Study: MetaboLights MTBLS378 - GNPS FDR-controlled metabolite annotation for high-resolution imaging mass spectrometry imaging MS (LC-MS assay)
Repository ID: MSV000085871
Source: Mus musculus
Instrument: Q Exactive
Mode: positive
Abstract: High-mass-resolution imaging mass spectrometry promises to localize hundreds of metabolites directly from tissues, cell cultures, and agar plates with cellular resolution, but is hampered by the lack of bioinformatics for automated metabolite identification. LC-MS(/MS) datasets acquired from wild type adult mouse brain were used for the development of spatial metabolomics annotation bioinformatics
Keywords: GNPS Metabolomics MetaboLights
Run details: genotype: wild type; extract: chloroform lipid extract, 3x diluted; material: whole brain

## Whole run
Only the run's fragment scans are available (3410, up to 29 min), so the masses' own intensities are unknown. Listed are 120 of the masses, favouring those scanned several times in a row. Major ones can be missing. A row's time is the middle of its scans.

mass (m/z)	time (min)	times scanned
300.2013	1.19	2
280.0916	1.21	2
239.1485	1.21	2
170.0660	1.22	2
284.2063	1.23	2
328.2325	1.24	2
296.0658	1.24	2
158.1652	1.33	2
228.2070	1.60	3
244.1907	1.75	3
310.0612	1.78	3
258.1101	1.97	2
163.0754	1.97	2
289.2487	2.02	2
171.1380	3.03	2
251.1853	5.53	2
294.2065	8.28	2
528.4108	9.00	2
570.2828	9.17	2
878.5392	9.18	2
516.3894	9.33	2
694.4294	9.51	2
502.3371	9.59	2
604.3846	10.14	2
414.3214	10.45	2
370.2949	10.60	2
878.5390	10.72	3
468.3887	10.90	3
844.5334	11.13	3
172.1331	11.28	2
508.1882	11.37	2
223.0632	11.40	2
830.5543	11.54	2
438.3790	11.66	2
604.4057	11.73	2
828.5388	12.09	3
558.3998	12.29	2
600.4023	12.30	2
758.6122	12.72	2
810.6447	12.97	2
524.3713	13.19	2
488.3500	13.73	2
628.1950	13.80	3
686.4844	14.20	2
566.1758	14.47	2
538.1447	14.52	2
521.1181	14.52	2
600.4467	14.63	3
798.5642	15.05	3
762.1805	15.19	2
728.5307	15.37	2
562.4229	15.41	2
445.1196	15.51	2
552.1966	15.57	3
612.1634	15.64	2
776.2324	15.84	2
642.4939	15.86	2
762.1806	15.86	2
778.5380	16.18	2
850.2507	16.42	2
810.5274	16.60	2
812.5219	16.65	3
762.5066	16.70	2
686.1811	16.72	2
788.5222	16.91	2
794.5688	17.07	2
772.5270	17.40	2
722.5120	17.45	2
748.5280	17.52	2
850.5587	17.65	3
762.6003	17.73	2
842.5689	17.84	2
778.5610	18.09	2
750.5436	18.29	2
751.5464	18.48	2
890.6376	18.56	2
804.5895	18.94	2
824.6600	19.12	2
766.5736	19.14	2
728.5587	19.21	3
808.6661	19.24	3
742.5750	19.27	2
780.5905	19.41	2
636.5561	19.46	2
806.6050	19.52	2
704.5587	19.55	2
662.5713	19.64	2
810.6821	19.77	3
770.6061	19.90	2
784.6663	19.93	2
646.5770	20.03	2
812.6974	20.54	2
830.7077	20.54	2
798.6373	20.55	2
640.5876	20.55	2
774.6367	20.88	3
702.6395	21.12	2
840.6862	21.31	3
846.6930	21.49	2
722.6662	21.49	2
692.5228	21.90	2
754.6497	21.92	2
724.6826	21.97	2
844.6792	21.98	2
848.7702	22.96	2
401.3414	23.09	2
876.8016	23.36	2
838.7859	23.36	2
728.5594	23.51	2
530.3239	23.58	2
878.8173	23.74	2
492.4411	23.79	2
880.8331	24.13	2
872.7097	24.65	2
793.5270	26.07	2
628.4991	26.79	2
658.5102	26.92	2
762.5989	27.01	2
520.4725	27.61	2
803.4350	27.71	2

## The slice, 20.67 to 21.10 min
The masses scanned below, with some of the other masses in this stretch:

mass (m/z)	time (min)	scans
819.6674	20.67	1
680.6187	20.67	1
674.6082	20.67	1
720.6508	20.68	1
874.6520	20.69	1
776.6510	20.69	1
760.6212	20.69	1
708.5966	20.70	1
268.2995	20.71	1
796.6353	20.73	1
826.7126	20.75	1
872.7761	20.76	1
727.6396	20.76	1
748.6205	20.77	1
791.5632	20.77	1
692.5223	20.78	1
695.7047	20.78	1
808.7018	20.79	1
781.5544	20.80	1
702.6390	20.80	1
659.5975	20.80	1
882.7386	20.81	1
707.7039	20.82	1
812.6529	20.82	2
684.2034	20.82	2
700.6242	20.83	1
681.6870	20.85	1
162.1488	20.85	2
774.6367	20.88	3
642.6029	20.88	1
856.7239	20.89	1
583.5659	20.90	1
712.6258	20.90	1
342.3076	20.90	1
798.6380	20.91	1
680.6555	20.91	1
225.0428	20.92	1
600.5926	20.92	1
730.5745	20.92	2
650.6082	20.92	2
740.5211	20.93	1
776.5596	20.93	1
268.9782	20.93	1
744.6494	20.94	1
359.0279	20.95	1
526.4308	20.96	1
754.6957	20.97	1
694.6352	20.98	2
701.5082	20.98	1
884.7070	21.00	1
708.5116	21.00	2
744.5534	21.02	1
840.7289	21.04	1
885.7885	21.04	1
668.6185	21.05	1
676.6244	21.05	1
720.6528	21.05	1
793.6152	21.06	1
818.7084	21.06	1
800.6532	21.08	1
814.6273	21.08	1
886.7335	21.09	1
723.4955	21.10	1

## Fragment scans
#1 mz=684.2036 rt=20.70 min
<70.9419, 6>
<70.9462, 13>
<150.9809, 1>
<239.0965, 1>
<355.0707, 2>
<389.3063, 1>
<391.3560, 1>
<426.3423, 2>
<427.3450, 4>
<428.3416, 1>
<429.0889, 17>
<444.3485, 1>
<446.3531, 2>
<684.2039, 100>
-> Reads as siloxane background ion. A better scan would help confirm this.

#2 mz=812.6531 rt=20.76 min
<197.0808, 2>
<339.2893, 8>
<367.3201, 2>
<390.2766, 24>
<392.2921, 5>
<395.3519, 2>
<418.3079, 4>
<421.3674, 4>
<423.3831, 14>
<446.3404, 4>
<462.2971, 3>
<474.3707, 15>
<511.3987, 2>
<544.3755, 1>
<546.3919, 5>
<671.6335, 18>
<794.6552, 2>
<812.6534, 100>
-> Lipid PE O-42:3 (C47H90NO7P, [M+H]+); chains and positions are not fixed.
Fragment ions:
  812.6534: C47H91NO7P+ (precursor)
  671.6335: C45H83O3+ (loss of C2H8NO4P)
  546.3919: C29H57NO6P+
  544.3755: C29H55NO6P+
  474.3707: C26H53NO4P+
  462.2971: C23H45NO6P+
  423.3831: C27H51O3+
  421.3674: C27H49O3+
  395.3519: C25H47O3+
  367.3201: C23H43O3+
  339.2893: C21H39O3+
  197.0808: C10H13O4+

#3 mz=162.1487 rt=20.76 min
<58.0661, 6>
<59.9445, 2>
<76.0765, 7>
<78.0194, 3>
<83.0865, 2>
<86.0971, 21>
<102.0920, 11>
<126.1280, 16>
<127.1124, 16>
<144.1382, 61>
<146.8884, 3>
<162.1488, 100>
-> Ion formula C8H20NO2+; adduct and structure open.
Fragment ions:
  162.1488: C8H20NO2+ (precursor)
  144.1382: C8H18NO+ (loss of H2O)
  127.1124: C8H15O+ (loss of H2O + NH3)
  126.1280: C8H16N+ (loss of 2 H2O)
  102.0920: C5H12NO+ (loss of C3H8O)
  86.0971: C5H12N+ (loss of C3H8O2)
  76.0765: C3H10NO+ (loss of C5H10O)
  58.0661: C3H8N+ (loss of C5H12O2)

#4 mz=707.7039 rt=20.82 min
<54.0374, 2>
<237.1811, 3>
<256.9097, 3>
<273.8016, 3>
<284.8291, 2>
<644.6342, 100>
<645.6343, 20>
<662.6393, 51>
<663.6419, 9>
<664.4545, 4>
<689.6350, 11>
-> Tentative formulas, best first: C45H91N2O3+, score 0.26.

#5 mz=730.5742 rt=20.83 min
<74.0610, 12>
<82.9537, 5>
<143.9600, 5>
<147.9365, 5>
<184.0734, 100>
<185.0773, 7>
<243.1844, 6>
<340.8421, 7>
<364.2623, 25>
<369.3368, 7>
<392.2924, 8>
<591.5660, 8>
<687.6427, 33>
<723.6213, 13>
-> Best ion formula, uncertain: C41H81NO7P+. Class: Glycerophospholipids.
Fragment ions:
  369.3368: C23H45O3+
  184.0734: C5H15NO4P+
  74.0610: C3H8NO+

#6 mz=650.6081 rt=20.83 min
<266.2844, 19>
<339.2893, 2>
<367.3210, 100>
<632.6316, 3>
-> Best ion formula, uncertain: C41H80NO4+.
Fragment ions:
  367.3210: C23H43O3+
  266.2844: C18H36N+

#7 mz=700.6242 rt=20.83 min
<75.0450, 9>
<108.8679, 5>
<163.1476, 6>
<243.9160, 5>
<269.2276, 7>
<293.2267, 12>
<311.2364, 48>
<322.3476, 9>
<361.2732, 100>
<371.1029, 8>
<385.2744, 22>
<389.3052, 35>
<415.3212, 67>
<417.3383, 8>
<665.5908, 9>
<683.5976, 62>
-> Best ion formula, uncertain: C45H82NO4+.
Fragment ions:
  683.5976: C45H79O4+ (loss of NH3)
  665.5908: C45H77O3+ (loss of H2O + NH3)
  417.3383: C27H45O3+
  415.3212: C27H43O3+
  389.3052: C25H41O3+
  385.2744: C25H37O3+
  361.2732: C23H37O3+
  322.3476: C22H44N+
  311.2364: C22H31O+
  293.2267: C22H29+
  269.2276: C20H29+
  163.1476: C12H19+
  75.0450: C3H7O2+

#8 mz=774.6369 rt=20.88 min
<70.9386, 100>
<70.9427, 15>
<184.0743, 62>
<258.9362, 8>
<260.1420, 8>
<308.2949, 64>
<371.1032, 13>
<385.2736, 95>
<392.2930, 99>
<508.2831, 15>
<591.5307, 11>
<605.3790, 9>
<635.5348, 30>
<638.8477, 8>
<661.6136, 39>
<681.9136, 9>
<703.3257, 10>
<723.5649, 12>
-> [M+H]+ of PC O-36:1, C44H88NO7P (rule-based lipid annotation).
Fragment ions:
  661.6136: C43H81O4+
  635.5348: C36H76O6P+ (loss of C8H13NO)
  591.5307: C38H71O4+
  308.2949: C20H38NO+

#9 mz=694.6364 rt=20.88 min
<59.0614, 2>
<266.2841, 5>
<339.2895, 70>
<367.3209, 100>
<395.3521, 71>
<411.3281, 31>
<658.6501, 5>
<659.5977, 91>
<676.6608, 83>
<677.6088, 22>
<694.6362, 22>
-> Lipid: DG 40:2 (C43H80O5, [M+NH4]+).
Fragment ions:
  694.6362: C43H84NO5+ (precursor)
  677.6088: C43H81O5+ (loss of NH3)
  659.5977: C43H79O4+ (loss of H2O + NH3)
  395.3521: C25H47O3+
  367.3209: C23H43O3+
  339.2895: C21H39O3+
  266.2841: C18H36N+

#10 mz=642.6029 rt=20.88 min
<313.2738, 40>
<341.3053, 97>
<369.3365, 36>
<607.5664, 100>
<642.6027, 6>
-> [M+NH4]+ of DG 36:0, C39H76O5 (rule-based lipid annotation).
Fragment ions:
  642.6027: C39H80NO5+ (precursor)
  607.5664: C39H75O4+ (loss of H2O + NH3)
  369.3365: C23H45O3+
  341.3053: C21H41O3+
  313.2738: C19H37O3+

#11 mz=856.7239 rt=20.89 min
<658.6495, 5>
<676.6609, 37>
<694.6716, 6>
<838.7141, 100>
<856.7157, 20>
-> Lipid HexCer 44:1;O3 (C50H97NO9, [M+H]+); chains and positions are not fixed.
Fragment ions:
  856.7157: C50H98NO9+ (precursor)
  838.7141: C50H96NO8+ (loss of H2O)
  694.6716: C44H88NO4+ (loss of C6H10O5)
  676.6609: C44H86NO3+ (loss of C6H12O6)
  658.6495: C44H84NO2+ (loss of C6H14O7)

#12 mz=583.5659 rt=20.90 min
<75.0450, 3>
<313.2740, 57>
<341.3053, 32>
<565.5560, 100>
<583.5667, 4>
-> Ion formula C37H75O4+; adduct and structure open. Class: Glycerolipids.
Fragment ions:
  583.5667: C37H75O4+ (precursor)
  565.5560: C37H73O3+ (loss of H2O)
  341.3053: C21H41O3+
  313.2740: C19H37O3+

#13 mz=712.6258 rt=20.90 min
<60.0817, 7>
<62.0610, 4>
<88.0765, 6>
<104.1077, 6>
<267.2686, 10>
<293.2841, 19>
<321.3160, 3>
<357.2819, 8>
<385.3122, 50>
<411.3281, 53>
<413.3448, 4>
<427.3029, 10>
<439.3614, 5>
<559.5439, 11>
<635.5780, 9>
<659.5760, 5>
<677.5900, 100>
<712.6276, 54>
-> Tentative formulas, best first: C46H82NO4+, score 0.60. Under C46H82NO4+: peaks explained: 677.5900 C46H77O3+, 659.5760 C46H75O2+, 635.5780 C44H75O2+, 559.5439 C38H71O2+, 439.3614 C30H47O2+, 413.3448 C28H45O2+, 411.3281 C28H43O2+, 385.3122 C26H41O2+, 357.2819 C24H37O2+, 293.2841 C20H37O+, 267.2686 C18H35O+. Losses from the precursor: H2O + NH3 to 677.5900.

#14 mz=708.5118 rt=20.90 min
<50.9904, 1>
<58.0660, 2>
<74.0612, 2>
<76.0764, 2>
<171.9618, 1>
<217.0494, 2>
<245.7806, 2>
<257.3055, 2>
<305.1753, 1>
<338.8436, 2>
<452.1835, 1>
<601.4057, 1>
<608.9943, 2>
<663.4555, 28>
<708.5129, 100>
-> Losses from the precursor: C2H7N to 663.4555. Low-mass fragments fit 76.0764 C3H10NO+, 74.0612 C3H8NO+, 58.0660 C3H8N+.

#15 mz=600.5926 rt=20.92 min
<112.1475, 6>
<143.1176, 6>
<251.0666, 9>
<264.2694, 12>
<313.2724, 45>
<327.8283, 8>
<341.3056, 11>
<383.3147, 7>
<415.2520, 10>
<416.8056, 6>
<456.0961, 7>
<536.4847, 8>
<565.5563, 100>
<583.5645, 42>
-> Ion C37H78NO4+, likely [M+NH4]+ of C37H74O4; structure open. Class: Glycerolipids. A better scan would help confirm this.
Fragment ions:
  583.5645: C37H75O4+ (loss of NH3)
  565.5563: C37H73O3+ (loss of H2O + NH3)
  313.2724: C19H37O3+
  264.2694: C18H34N+

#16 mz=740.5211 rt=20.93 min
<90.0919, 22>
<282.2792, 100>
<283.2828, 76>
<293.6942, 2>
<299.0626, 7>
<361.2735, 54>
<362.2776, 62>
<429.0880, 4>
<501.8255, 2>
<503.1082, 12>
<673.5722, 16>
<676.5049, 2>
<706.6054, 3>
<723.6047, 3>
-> Best ion formula, uncertain: C39H76NNaO8P+. This ion alone may not settle the call.
Fragment ions:
  282.2792: C18H36NO+
  90.0919: C4H12NO+

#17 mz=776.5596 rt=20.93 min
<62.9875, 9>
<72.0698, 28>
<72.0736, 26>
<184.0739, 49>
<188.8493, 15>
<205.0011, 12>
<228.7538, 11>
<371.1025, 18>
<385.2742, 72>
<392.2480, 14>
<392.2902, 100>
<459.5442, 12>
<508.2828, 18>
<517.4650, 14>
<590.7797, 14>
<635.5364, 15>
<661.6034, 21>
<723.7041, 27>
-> Best ion formula, uncertain: C45H79NO7P+. Class: Glycerophospholipids.
Fragment ions:
  508.2828: C27H43NO6P+
  392.2902: C20H43NO4P+
  184.0739: C5H15NO4P+

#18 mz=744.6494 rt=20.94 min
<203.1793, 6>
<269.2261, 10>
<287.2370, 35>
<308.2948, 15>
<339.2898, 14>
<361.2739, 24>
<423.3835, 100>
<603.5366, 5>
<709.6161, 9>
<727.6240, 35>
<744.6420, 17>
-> The fragments point to diacylglycerol: DG 20:4_24:1, C47H82O5, [M+NH4]+.
Fragment ions:
  727.6240: C47H83O5+ (loss of NH3)
  709.6161: C47H81O4+ (loss of H2O + NH3)
  603.5366: C39H71O4+ (loss of C8H15NO)
  423.3835: C27H51O3+
  361.2739: C23H37O3+
  339.2898: C21H39O3+
  308.2948: C20H38NO+
  287.2370: C20H31O+
  269.2261: C20H29+
  203.1793: C15H23+

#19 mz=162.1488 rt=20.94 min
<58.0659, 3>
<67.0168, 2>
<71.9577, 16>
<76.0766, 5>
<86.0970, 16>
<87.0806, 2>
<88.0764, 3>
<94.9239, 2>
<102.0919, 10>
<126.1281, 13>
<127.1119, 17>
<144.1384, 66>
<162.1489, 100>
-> Ion formula C8H20NO2+; adduct and structure open.
Fragment ions:
  162.1489: C8H20NO2+ (precursor)
  144.1384: C8H18NO+ (loss of H2O)
  127.1119: C8H15O+ (loss of H2O + NH3)
  126.1281: C8H16N+ (loss of 2 H2O)
  102.0919: C5H12NO+ (loss of C3H8O)
  88.0764: C4H10NO+ (loss of C4H10O)
  86.0970: C5H12N+ (loss of C3H8O2)
  76.0766: C3H10NO+ (loss of C5H10O)
  58.0659: C3H8N+ (loss of C5H12O2)

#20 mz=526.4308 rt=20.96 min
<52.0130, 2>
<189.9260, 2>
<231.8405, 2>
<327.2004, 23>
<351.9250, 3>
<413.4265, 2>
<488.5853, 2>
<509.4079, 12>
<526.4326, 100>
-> Ion C27H60NO8+, likely [M+NH4]+ of C27H56O8; structure open. Class: Organooxygen compounds. A better scan would help confirm this.
Fragment ions:
  526.4326: C27H60NO8+ (precursor)
  509.4079: C27H57O8+ (loss of NH3)
  327.2004: C14H31O8+ (loss of C13H29N)

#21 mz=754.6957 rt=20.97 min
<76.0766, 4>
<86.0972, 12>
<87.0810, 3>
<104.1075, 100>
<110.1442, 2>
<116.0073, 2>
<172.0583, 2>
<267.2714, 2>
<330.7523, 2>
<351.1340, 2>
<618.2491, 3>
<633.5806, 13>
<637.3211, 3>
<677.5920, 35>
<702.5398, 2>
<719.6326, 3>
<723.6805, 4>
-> Low-mass fragments fit 104.1075 C5H14NO+, 86.0972 C5H12N+. Possible markers: 104.1075 (choline).

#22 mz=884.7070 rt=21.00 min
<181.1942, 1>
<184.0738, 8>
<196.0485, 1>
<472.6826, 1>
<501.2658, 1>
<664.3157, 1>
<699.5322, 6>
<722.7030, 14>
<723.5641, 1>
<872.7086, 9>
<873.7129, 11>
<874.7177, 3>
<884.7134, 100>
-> Precursor ion composition C51H99NO8P+; no structure assigned.
Fragment ions:
  884.7134: C51H99NO8P+ (precursor)
  722.7030: C46H92NO4+ (loss of C5H7O4P)
  699.5322: C40H76O7P+ (loss of C11H23NO)
  184.0738: C5H15NO4P+
  181.1942: C13H25+

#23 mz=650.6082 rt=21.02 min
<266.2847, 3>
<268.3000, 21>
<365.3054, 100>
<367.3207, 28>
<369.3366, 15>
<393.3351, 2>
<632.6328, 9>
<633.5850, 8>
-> Ion formula C41H80NO4+; adduct and structure open. Class: Glycerolipids.
Fragment ions:
  633.5850: C41H77O4+ (loss of NH3)
  369.3366: C23H45O3+
  367.3207: C23H43O3+
  365.3054: C23H41O3+
  268.3000: C18H38N+

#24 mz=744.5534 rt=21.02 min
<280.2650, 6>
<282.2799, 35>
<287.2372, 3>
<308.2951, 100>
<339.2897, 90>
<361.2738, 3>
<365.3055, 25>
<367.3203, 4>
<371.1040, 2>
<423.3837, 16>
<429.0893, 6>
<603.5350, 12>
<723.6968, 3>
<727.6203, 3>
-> A weak lead: PE 36:2, C41H78NO8P, [M+H]+.
Fragment ions:
  603.5350: C39H71O4+ (loss of C2H8NO4P)
  423.3837: C27H51O3+
  365.3055: C23H41O3+
  339.2897: C21H39O3+
  308.2951: C20H38NO+
  282.2799: C18H36NO+
  280.2650: C18H34NO+

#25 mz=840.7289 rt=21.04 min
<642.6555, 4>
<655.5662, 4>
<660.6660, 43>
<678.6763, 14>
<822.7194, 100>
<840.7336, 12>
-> Ion C50H98NO8+, likely [M+H]+ of C50H97NO8; structure open. Class: Sphingolipids.
Fragment ions:
  840.7336: C50H98NO8+ (precursor)
  822.7194: C50H96NO7+ (loss of H2O)
  678.6763: C44H88NO3+ (loss of C6H10O5)
  660.6660: C44H86NO2+ (loss of C6H12O6)

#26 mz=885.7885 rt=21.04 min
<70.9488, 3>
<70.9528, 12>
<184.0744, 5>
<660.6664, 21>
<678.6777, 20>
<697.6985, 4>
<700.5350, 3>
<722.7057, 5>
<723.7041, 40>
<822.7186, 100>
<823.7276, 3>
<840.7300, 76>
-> A weak lead: HexCer 46:1;O2, C52H101NO8, [M+NH4]+.
Fragment ions:
  840.7300: C50H98NO8+ (loss of C2H7N)
  822.7186: C50H96NO7+
  722.7057: C46H92NO4+ (loss of C6H13NO4)
  678.6777: C44H88NO3+
  660.6664: C44H86NO2+

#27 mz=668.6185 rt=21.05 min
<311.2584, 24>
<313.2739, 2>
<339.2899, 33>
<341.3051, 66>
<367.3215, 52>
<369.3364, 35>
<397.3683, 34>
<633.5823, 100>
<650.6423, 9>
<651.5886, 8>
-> Fragments are those of a diacylglycerol. Mass fits DG 38:1, C41H78O5, as [M+NH4]+.
Fragment ions:
  651.5886: C41H79O5+ (loss of NH3)
  633.5823: C41H77O4+ (loss of H2O + NH3)
  397.3683: C25H49O3+
  369.3364: C23H45O3+
  367.3215: C23H43O3+
  341.3051: C21H41O3+
  339.2899: C21H39O3+
  311.2584: C19H35O3+

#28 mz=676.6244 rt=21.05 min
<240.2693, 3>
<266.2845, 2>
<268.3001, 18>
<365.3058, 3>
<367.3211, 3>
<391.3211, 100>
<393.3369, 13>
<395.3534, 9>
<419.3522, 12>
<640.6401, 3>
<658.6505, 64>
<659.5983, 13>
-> Best ion formula, uncertain: C43H82NO4+.
Fragment ions:
  659.5983: C43H79O4+ (loss of NH3)
  419.3522: C27H47O3+
  395.3534: C25H47O3+
  393.3369: C25H45O3+
  391.3211: C25H43O3+
  268.3001: C18H38N+

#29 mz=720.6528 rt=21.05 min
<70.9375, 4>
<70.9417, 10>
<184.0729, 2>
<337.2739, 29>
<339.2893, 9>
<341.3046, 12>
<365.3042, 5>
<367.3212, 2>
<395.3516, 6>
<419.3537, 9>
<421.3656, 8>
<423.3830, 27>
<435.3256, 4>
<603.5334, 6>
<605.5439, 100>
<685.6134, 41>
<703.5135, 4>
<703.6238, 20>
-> Ion formula C45H86NO5+; adduct and structure open. Class: Glycerolipids.
Fragment ions:
  703.6238: C45H83O5+ (loss of NH3)
  685.6134: C45H81O4+ (loss of H2O + NH3)
  603.5334: C39H71O4+ (loss of C6H15NO)
  423.3830: C27H51O3+
  421.3656: C27H49O3+
  419.3537: C27H47O3+
  395.3516: C25H47O3+
  365.3042: C23H41O3+
  341.3046: C21H41O3+
  339.2893: C21H39O3+
  337.2739: C21H37O3+

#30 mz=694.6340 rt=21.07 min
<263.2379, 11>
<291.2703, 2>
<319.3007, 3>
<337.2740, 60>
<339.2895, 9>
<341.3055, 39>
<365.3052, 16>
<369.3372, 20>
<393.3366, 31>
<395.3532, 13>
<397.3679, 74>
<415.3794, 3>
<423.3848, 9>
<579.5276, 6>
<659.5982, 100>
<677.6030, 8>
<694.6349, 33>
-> diacylglycerol; DG 40:2; C43H80O5; [M+NH4]+. Only the total of carbons and double bonds is known.
Fragment ions:
  694.6349: C43H84NO5+ (precursor)
  677.6030: C43H81O5+ (loss of NH3)
  659.5982: C43H79O4+ (loss of H2O + NH3)
  423.3848: C27H51O3+
  397.3679: C25H49O3+
  395.3532: C25H47O3+
  393.3366: C25H45O3+
  369.3372: C23H45O3+
  365.3052: C23H41O3+
  341.3055: C21H41O3+
  339.2895: C21H39O3+
  337.2740: C21H37O3+
  263.2379: C18H31O+

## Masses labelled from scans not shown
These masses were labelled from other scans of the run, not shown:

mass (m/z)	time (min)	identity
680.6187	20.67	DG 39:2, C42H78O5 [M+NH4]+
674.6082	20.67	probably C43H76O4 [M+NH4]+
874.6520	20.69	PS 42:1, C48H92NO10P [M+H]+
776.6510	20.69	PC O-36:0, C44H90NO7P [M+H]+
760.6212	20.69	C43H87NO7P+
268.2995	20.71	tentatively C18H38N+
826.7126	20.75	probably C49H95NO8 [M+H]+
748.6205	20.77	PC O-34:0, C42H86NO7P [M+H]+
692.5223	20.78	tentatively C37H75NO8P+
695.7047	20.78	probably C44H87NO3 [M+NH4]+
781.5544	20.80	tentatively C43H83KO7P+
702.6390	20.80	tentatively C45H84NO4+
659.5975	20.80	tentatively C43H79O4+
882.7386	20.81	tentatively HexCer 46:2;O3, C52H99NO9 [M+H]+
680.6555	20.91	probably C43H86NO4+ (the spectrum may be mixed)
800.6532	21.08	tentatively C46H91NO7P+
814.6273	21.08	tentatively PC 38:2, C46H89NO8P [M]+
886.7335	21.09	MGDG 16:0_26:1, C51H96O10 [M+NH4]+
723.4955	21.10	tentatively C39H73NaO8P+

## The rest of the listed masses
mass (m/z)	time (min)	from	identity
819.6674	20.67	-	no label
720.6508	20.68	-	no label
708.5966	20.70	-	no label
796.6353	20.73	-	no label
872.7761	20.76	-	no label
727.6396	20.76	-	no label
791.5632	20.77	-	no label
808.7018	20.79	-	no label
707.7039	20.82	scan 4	no label
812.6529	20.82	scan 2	PE O-42:3, C47H90NO7P [M+H]+
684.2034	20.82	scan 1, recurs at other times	probably a siloxane background ion (perhaps background, or a peak's tail)
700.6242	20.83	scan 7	tentatively C45H82NO4+
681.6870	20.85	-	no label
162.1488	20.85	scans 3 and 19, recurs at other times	C8H20NO2+ (perhaps background, or a peak's tail)
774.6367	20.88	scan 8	PC O-36:1, C44H88NO7P [M+H]+
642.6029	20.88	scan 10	DG 36:0, C39H76O5 [M+NH4]+
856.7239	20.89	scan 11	HexCer 44:1;O3, C50H97NO9 [M+H]+
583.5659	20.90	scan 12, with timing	probably [M+H]+ of the molecule that gives 600.5926 (C37H74O4)
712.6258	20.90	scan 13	no label
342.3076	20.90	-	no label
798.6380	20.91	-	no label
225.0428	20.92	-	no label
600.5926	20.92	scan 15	probably C37H74O4 [M+NH4]+
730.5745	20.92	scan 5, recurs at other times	tentatively C41H81NO7P+ (perhaps background, or a peak's tail)
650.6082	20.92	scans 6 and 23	tentatively C41H80NO4+
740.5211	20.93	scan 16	tentatively C39H76NNaO8P+
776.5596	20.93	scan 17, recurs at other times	tentatively C45H79NO7P+ (perhaps background, or a peak's tail)
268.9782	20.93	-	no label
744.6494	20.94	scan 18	DG 20:4_24:1, C47H82O5 [M+NH4]+
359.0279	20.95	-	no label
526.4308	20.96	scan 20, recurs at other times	probably C27H56O8 [M+NH4]+ (perhaps background, or a peak's tail)
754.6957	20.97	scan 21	no label
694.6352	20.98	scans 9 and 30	DG 40:2, C43H80O5 [M+NH4]+
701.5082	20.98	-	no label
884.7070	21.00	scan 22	C51H99NO8P+
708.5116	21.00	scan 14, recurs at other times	no label (perhaps background, or a peak's tail)
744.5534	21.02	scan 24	tentatively PE 36:2, C41H78NO8P [M+H]+
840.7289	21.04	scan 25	probably C50H97NO8 [M+H]+
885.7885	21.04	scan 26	tentatively HexCer 46:1;O2, C52H101NO8 [M+NH4]+
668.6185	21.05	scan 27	DG 38:1, C41H78O5 [M+NH4]+
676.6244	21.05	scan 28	tentatively C43H82NO4+
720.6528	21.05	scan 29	C45H86NO5+
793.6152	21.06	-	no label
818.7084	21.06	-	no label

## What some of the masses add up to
- At 20.92 min, 2 masses probably come from one molecule, C37H74O4: 600.5926 [M+NH4]+ and 583.5659 [M+H]+.